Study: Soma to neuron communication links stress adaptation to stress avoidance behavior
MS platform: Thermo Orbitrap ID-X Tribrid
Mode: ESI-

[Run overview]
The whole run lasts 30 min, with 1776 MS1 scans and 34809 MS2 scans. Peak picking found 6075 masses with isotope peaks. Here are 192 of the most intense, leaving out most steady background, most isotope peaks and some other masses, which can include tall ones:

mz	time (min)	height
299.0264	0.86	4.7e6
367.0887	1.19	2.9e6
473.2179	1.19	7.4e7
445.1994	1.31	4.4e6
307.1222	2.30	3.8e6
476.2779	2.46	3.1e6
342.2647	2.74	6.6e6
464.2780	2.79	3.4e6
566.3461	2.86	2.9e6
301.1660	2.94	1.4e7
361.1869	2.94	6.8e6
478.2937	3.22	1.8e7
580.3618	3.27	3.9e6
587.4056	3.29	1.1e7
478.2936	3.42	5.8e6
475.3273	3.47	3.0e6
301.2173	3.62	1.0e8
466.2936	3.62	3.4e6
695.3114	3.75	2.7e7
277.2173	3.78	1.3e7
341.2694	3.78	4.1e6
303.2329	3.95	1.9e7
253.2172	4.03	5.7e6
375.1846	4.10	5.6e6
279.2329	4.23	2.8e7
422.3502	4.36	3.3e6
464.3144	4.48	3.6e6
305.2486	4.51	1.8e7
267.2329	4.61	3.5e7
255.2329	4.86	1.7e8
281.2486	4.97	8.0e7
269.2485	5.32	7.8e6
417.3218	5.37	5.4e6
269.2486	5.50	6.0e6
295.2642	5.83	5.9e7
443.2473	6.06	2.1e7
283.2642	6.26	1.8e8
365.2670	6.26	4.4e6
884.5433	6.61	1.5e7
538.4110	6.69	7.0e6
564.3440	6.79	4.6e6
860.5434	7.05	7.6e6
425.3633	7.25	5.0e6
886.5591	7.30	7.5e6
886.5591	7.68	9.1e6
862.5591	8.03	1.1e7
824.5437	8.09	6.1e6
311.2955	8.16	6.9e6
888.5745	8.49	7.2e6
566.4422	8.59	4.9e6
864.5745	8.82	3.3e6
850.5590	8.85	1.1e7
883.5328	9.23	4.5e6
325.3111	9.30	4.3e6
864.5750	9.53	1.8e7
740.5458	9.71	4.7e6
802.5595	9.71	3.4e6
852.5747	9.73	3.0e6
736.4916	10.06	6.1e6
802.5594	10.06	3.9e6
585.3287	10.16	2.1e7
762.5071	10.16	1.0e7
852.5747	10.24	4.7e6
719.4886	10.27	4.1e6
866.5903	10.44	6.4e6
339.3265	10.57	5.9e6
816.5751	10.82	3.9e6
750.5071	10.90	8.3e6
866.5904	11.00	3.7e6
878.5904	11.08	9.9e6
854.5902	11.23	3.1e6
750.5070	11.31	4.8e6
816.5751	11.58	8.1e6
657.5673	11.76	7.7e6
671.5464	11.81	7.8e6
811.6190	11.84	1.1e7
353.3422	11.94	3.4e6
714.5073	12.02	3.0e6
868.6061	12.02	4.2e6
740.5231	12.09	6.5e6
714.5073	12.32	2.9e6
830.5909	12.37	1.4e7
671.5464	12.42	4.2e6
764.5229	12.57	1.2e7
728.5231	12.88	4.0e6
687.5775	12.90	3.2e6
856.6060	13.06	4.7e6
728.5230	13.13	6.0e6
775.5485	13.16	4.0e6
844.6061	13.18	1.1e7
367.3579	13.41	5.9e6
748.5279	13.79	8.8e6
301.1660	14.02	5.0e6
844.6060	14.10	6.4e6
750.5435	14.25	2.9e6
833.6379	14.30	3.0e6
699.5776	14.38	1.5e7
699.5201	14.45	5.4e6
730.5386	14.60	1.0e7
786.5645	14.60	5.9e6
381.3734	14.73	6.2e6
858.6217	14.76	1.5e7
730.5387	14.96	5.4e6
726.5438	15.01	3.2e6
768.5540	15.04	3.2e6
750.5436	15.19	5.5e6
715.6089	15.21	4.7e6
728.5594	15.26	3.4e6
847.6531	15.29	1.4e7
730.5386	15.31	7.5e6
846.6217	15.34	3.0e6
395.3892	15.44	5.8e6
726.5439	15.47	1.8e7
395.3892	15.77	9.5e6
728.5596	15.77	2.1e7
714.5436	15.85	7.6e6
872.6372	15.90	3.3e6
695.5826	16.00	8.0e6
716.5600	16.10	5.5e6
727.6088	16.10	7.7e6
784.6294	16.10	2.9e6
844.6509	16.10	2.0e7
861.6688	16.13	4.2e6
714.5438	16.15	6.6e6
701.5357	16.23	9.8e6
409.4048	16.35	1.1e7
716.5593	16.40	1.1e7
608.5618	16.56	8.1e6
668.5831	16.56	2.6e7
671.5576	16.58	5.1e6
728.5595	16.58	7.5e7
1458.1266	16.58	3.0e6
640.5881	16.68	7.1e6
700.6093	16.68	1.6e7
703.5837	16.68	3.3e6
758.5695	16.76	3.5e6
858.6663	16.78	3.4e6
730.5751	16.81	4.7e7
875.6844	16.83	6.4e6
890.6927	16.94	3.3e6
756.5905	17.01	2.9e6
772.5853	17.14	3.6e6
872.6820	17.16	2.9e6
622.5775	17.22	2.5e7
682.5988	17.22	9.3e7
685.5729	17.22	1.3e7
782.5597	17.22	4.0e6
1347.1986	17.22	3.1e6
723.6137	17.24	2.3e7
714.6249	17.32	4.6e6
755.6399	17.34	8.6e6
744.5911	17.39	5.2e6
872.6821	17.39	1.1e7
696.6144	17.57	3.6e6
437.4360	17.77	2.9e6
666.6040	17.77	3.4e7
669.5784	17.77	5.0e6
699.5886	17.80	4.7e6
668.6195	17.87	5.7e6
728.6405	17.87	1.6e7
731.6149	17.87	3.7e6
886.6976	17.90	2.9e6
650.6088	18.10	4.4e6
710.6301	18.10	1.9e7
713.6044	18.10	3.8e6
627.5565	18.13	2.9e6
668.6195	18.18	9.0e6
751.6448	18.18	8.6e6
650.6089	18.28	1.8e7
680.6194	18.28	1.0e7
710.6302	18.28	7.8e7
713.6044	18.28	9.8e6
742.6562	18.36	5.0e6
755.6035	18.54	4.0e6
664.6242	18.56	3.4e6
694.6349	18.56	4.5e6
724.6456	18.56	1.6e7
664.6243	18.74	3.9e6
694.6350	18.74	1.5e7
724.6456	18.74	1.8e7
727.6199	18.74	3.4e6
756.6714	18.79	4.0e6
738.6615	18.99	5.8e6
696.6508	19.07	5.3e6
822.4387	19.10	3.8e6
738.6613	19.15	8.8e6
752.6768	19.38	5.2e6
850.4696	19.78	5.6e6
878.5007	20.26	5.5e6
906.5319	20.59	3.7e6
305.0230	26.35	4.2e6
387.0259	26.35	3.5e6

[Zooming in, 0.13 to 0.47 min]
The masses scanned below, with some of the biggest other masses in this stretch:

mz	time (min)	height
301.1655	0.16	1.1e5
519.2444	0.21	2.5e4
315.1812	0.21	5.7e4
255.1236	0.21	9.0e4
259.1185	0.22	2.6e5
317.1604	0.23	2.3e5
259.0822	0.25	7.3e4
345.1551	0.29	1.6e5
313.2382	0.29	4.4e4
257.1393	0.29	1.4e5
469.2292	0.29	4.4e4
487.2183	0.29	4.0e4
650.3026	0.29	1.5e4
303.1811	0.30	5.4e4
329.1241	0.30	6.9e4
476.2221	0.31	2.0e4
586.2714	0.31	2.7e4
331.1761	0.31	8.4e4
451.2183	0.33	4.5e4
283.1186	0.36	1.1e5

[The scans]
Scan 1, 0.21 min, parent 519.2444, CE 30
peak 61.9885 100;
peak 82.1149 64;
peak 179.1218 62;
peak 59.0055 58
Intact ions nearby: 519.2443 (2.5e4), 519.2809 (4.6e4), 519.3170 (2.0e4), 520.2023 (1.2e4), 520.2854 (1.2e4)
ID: Best ion formula, uncertain: C24H39O12-. This ion alone may not settle the call. Much of the strong signal is not assigned to this ion. The spectrum may be mixed.

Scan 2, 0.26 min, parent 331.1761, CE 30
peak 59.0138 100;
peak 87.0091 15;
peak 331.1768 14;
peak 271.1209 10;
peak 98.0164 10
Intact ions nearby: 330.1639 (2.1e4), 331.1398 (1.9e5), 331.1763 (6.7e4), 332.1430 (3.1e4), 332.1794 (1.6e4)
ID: Ion formula C16H27O7-; adduct and structure open. Estimated probability 0.98.
Peaks: 331.1768 C16H27O7- (precursor); 87.0091 C3H3O3-; 59.0138 C2H3O2-

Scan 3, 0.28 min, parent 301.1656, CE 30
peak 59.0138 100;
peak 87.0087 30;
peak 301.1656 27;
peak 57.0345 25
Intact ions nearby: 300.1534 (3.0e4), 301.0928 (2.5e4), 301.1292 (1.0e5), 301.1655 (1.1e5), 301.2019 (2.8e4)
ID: Ion formula C15H25O6-; adduct and structure open. Estimated probability 0.99.
Peaks: 301.1656 C15H25O6- (precursor); 87.0087 C3H3O3-; 59.0138 C2H3O2-; 57.0345 C3H5O-

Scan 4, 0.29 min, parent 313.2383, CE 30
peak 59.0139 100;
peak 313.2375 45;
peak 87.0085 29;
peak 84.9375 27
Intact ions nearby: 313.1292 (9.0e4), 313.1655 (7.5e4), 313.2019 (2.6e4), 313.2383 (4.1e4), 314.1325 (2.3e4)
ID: Ion formula C18H33O4-; adduct and structure open. Estimated probability 0.93.
Peaks: 313.2375 C18H33O4- (precursor); 87.0085 C3H3O3-; 59.0139 C2H3O2-

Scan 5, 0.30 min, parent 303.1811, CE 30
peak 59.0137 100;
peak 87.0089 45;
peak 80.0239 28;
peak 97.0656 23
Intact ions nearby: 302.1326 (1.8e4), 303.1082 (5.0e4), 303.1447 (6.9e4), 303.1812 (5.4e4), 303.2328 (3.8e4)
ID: Ion formula C15H27O6-; adduct and structure open. Estimated probability 0.94.
Peaks: 97.0656 C6H9O-; 87.0089 C3H3O3-; 59.0137 C2H3O2-

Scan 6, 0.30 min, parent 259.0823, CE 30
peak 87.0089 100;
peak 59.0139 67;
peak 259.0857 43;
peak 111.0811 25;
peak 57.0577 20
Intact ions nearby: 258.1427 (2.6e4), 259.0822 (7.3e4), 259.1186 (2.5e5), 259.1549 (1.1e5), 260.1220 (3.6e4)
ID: Ion formula C11H15O7-; adduct and structure open. Estimated probability 0.99.
Peaks: 111.0811 C7H11O-; 87.0089 C3H3O3-; 59.0139 C2H3O2-

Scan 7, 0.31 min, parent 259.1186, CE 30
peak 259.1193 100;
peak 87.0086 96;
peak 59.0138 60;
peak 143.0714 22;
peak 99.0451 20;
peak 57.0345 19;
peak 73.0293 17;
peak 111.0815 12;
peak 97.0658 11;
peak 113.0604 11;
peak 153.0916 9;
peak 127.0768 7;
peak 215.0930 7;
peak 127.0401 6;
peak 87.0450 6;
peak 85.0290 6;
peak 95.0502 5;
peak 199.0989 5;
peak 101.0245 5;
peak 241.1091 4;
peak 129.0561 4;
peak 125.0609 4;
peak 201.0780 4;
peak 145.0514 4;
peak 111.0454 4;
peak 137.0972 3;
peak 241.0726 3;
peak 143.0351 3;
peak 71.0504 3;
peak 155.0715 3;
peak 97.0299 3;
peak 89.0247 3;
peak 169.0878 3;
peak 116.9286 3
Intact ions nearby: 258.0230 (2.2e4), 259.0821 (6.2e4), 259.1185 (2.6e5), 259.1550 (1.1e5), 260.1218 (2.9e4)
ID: Ion formula C12H19O6-; adduct and structure open. Estimated probability 1.00.
Peaks: 259.1193 C12H19O6- (precursor); 241.1091 C12H17O5-; 215.0930 C10H15O5-; 153.0916 C9H13O2-; 145.0514 C6H9O4-; 143.0714 C7H11O3-; 129.0561 C6H9O3-; 127.0768 C7H11O2-; 127.0401 C6H7O3-; 125.0609 C7H9O2-; 113.0604 C6H9O2-; 111.0815 C7H11O-; 101.0245 C4H5O3-; 99.0451 C5H7O2-; 97.0658 C6H9O-; 95.0502 C6H7O-; 87.0450 C4H7O2-; 87.0086 C3H3O3-; 85.0290 C4H5O2-; 73.0293 C3H5O2-; 59.0138 C2H3O2-; 57.0345 C3H5O-

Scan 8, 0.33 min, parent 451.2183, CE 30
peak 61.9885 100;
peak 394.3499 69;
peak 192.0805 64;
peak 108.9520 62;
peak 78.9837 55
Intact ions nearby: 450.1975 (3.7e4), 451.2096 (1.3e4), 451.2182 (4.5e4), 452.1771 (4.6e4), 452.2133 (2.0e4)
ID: Best ion formula, uncertain: C20H35O11-. This ion alone may not settle the call. Much of the strong signal is not assigned to this ion.

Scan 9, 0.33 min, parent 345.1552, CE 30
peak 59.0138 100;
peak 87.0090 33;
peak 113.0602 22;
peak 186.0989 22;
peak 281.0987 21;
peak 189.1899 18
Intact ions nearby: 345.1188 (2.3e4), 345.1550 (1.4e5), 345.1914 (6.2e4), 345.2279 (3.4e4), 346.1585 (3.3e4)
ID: Ion formula C16H25O8-; adduct and structure open. Estimated probability 0.97.
Peaks: 113.0602 C6H9O2-; 87.0090 C3H3O3-; 59.0138 C2H3O2-

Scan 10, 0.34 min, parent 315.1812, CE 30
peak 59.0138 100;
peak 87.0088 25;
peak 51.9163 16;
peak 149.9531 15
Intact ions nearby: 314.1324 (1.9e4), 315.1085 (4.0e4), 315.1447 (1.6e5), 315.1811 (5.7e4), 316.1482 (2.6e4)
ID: Ion formula C16H27O6-; adduct and structure open. Estimated probability 0.91.
Peaks: 87.0088 C3H3O3-; 59.0138 C2H3O2-

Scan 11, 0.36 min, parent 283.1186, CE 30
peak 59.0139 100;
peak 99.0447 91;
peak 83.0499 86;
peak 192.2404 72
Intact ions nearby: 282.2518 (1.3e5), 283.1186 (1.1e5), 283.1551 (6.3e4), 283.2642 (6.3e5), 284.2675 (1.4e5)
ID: Ion formula C14H19O6-; adduct and structure open. Estimated probability 0.91.
Peaks: 99.0447 C5H7O2-; 83.0499 C5H7O-; 59.0139 C2H3O2-

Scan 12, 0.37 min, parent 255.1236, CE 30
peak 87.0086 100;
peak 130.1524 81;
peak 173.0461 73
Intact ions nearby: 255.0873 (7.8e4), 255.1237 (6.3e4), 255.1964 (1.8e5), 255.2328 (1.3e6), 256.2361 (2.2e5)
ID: Ion formula C13H19O5-; adduct and structure open. Estimated probability 0.92.
Peaks: 173.0461 C7H9O5-; 87.0086 C3H3O3-

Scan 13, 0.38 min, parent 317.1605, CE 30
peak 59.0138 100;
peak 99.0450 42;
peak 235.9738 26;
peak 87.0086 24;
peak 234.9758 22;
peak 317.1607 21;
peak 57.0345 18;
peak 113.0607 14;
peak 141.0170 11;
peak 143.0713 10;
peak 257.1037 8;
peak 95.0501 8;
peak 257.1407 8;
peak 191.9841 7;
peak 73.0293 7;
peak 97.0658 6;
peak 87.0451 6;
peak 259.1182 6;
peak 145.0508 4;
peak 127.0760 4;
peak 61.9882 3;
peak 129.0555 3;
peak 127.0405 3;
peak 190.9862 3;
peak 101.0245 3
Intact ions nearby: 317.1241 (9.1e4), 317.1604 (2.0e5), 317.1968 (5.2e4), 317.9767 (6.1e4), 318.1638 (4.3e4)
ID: Best ion formula, uncertain: C15H25O7-. Estimated probability 0.84.
Peaks: 317.1607 C15H25O7- (precursor); 259.1182 C12H19O6-; 257.1037 C12H17O6-; 143.0713 C7H11O3-; 113.0607 C6H9O2-; 99.0450 C5H7O2-; 97.0658 C6H9O-; 95.0501 C6H7O-; 87.0451 C4H7O2-; 87.0086 C3H3O3-; 73.0293 C3H5O2-; 59.0138 C2H3O2-; 57.0345 C3H5O-

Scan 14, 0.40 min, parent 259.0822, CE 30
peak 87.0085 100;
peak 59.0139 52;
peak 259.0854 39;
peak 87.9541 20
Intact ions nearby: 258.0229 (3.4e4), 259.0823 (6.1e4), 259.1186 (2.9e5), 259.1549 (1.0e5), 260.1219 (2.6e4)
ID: Ion formula C11H15O7-; adduct and structure open. Estimated probability 0.98.
Peaks: 259.0854 C11H15O7- (precursor); 87.0085 C3H3O3-; 59.0139 C2H3O2-
Possible structures for C11H16O7 [M-H]- (probability): CCCCC(=O)OCC(O)C1OC(=O)C(O)=C1O: 16%; CC(=O)OC1C(C)OC(O)(C(C)=O)C1(O)C(C)=O: 10%; CC(=O)C1(O)OC(C)C(O)(C(C)=O)C1(O)C(C)=O: 10%; other: 64%

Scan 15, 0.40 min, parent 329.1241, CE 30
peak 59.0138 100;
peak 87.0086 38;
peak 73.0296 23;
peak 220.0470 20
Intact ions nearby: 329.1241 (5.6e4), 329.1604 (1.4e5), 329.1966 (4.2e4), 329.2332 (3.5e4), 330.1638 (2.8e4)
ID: Ion formula C15H21O8-; adduct and structure open. Estimated probability 0.91.
Peaks: 87.0086 C3H3O3-; 73.0296 C3H5O2-; 59.0138 C2H3O2-

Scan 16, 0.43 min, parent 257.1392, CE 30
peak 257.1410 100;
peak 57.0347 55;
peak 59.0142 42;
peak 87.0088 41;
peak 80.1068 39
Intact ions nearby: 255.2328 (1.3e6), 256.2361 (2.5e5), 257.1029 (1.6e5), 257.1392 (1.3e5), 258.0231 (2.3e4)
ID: Ion formula C13H21O5-; adduct and structure open. Estimated probability 0.98.
Peaks: 257.1410 C13H21O5- (precursor); 87.0088 C3H3O3-; 59.0142 C2H3O2-; 57.0347 C3H5O-

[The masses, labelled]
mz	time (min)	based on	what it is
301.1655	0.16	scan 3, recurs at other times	C15H25O6- (perhaps background, or a peak's tail)
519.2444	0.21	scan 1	tentatively C24H39O12- (the spectrum may be mixed)
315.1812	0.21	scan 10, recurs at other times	C16H27O6- (perhaps background, or a peak's tail)
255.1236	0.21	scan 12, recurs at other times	C13H19O5- (perhaps background, or a peak's tail)
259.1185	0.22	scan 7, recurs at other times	C12H19O6- (perhaps background, or a peak's tail)
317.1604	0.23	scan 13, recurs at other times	tentatively C15H25O7- (perhaps background, or a peak's tail)
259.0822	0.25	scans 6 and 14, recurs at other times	C11H15O7- (perhaps background, or a peak's tail)
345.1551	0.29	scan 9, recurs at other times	C16H25O8- (perhaps background, or a peak's tail)
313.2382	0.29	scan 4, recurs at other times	C18H33O4- (perhaps background, or a peak's tail)
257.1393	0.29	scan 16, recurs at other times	C13H21O5- (perhaps background, or a peak's tail)
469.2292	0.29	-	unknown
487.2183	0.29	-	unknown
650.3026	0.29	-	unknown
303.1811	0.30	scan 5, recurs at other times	C15H27O6- (perhaps background, or a peak's tail)
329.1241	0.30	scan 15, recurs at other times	C15H21O8- (perhaps background, or a peak's tail)
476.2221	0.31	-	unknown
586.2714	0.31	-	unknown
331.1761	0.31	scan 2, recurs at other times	C16H27O7- (perhaps background, or a peak's tail)
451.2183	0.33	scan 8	tentatively C20H35O11- (the spectrum may be mixed)
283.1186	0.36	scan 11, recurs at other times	C14H19O6- (perhaps background, or a peak's tail)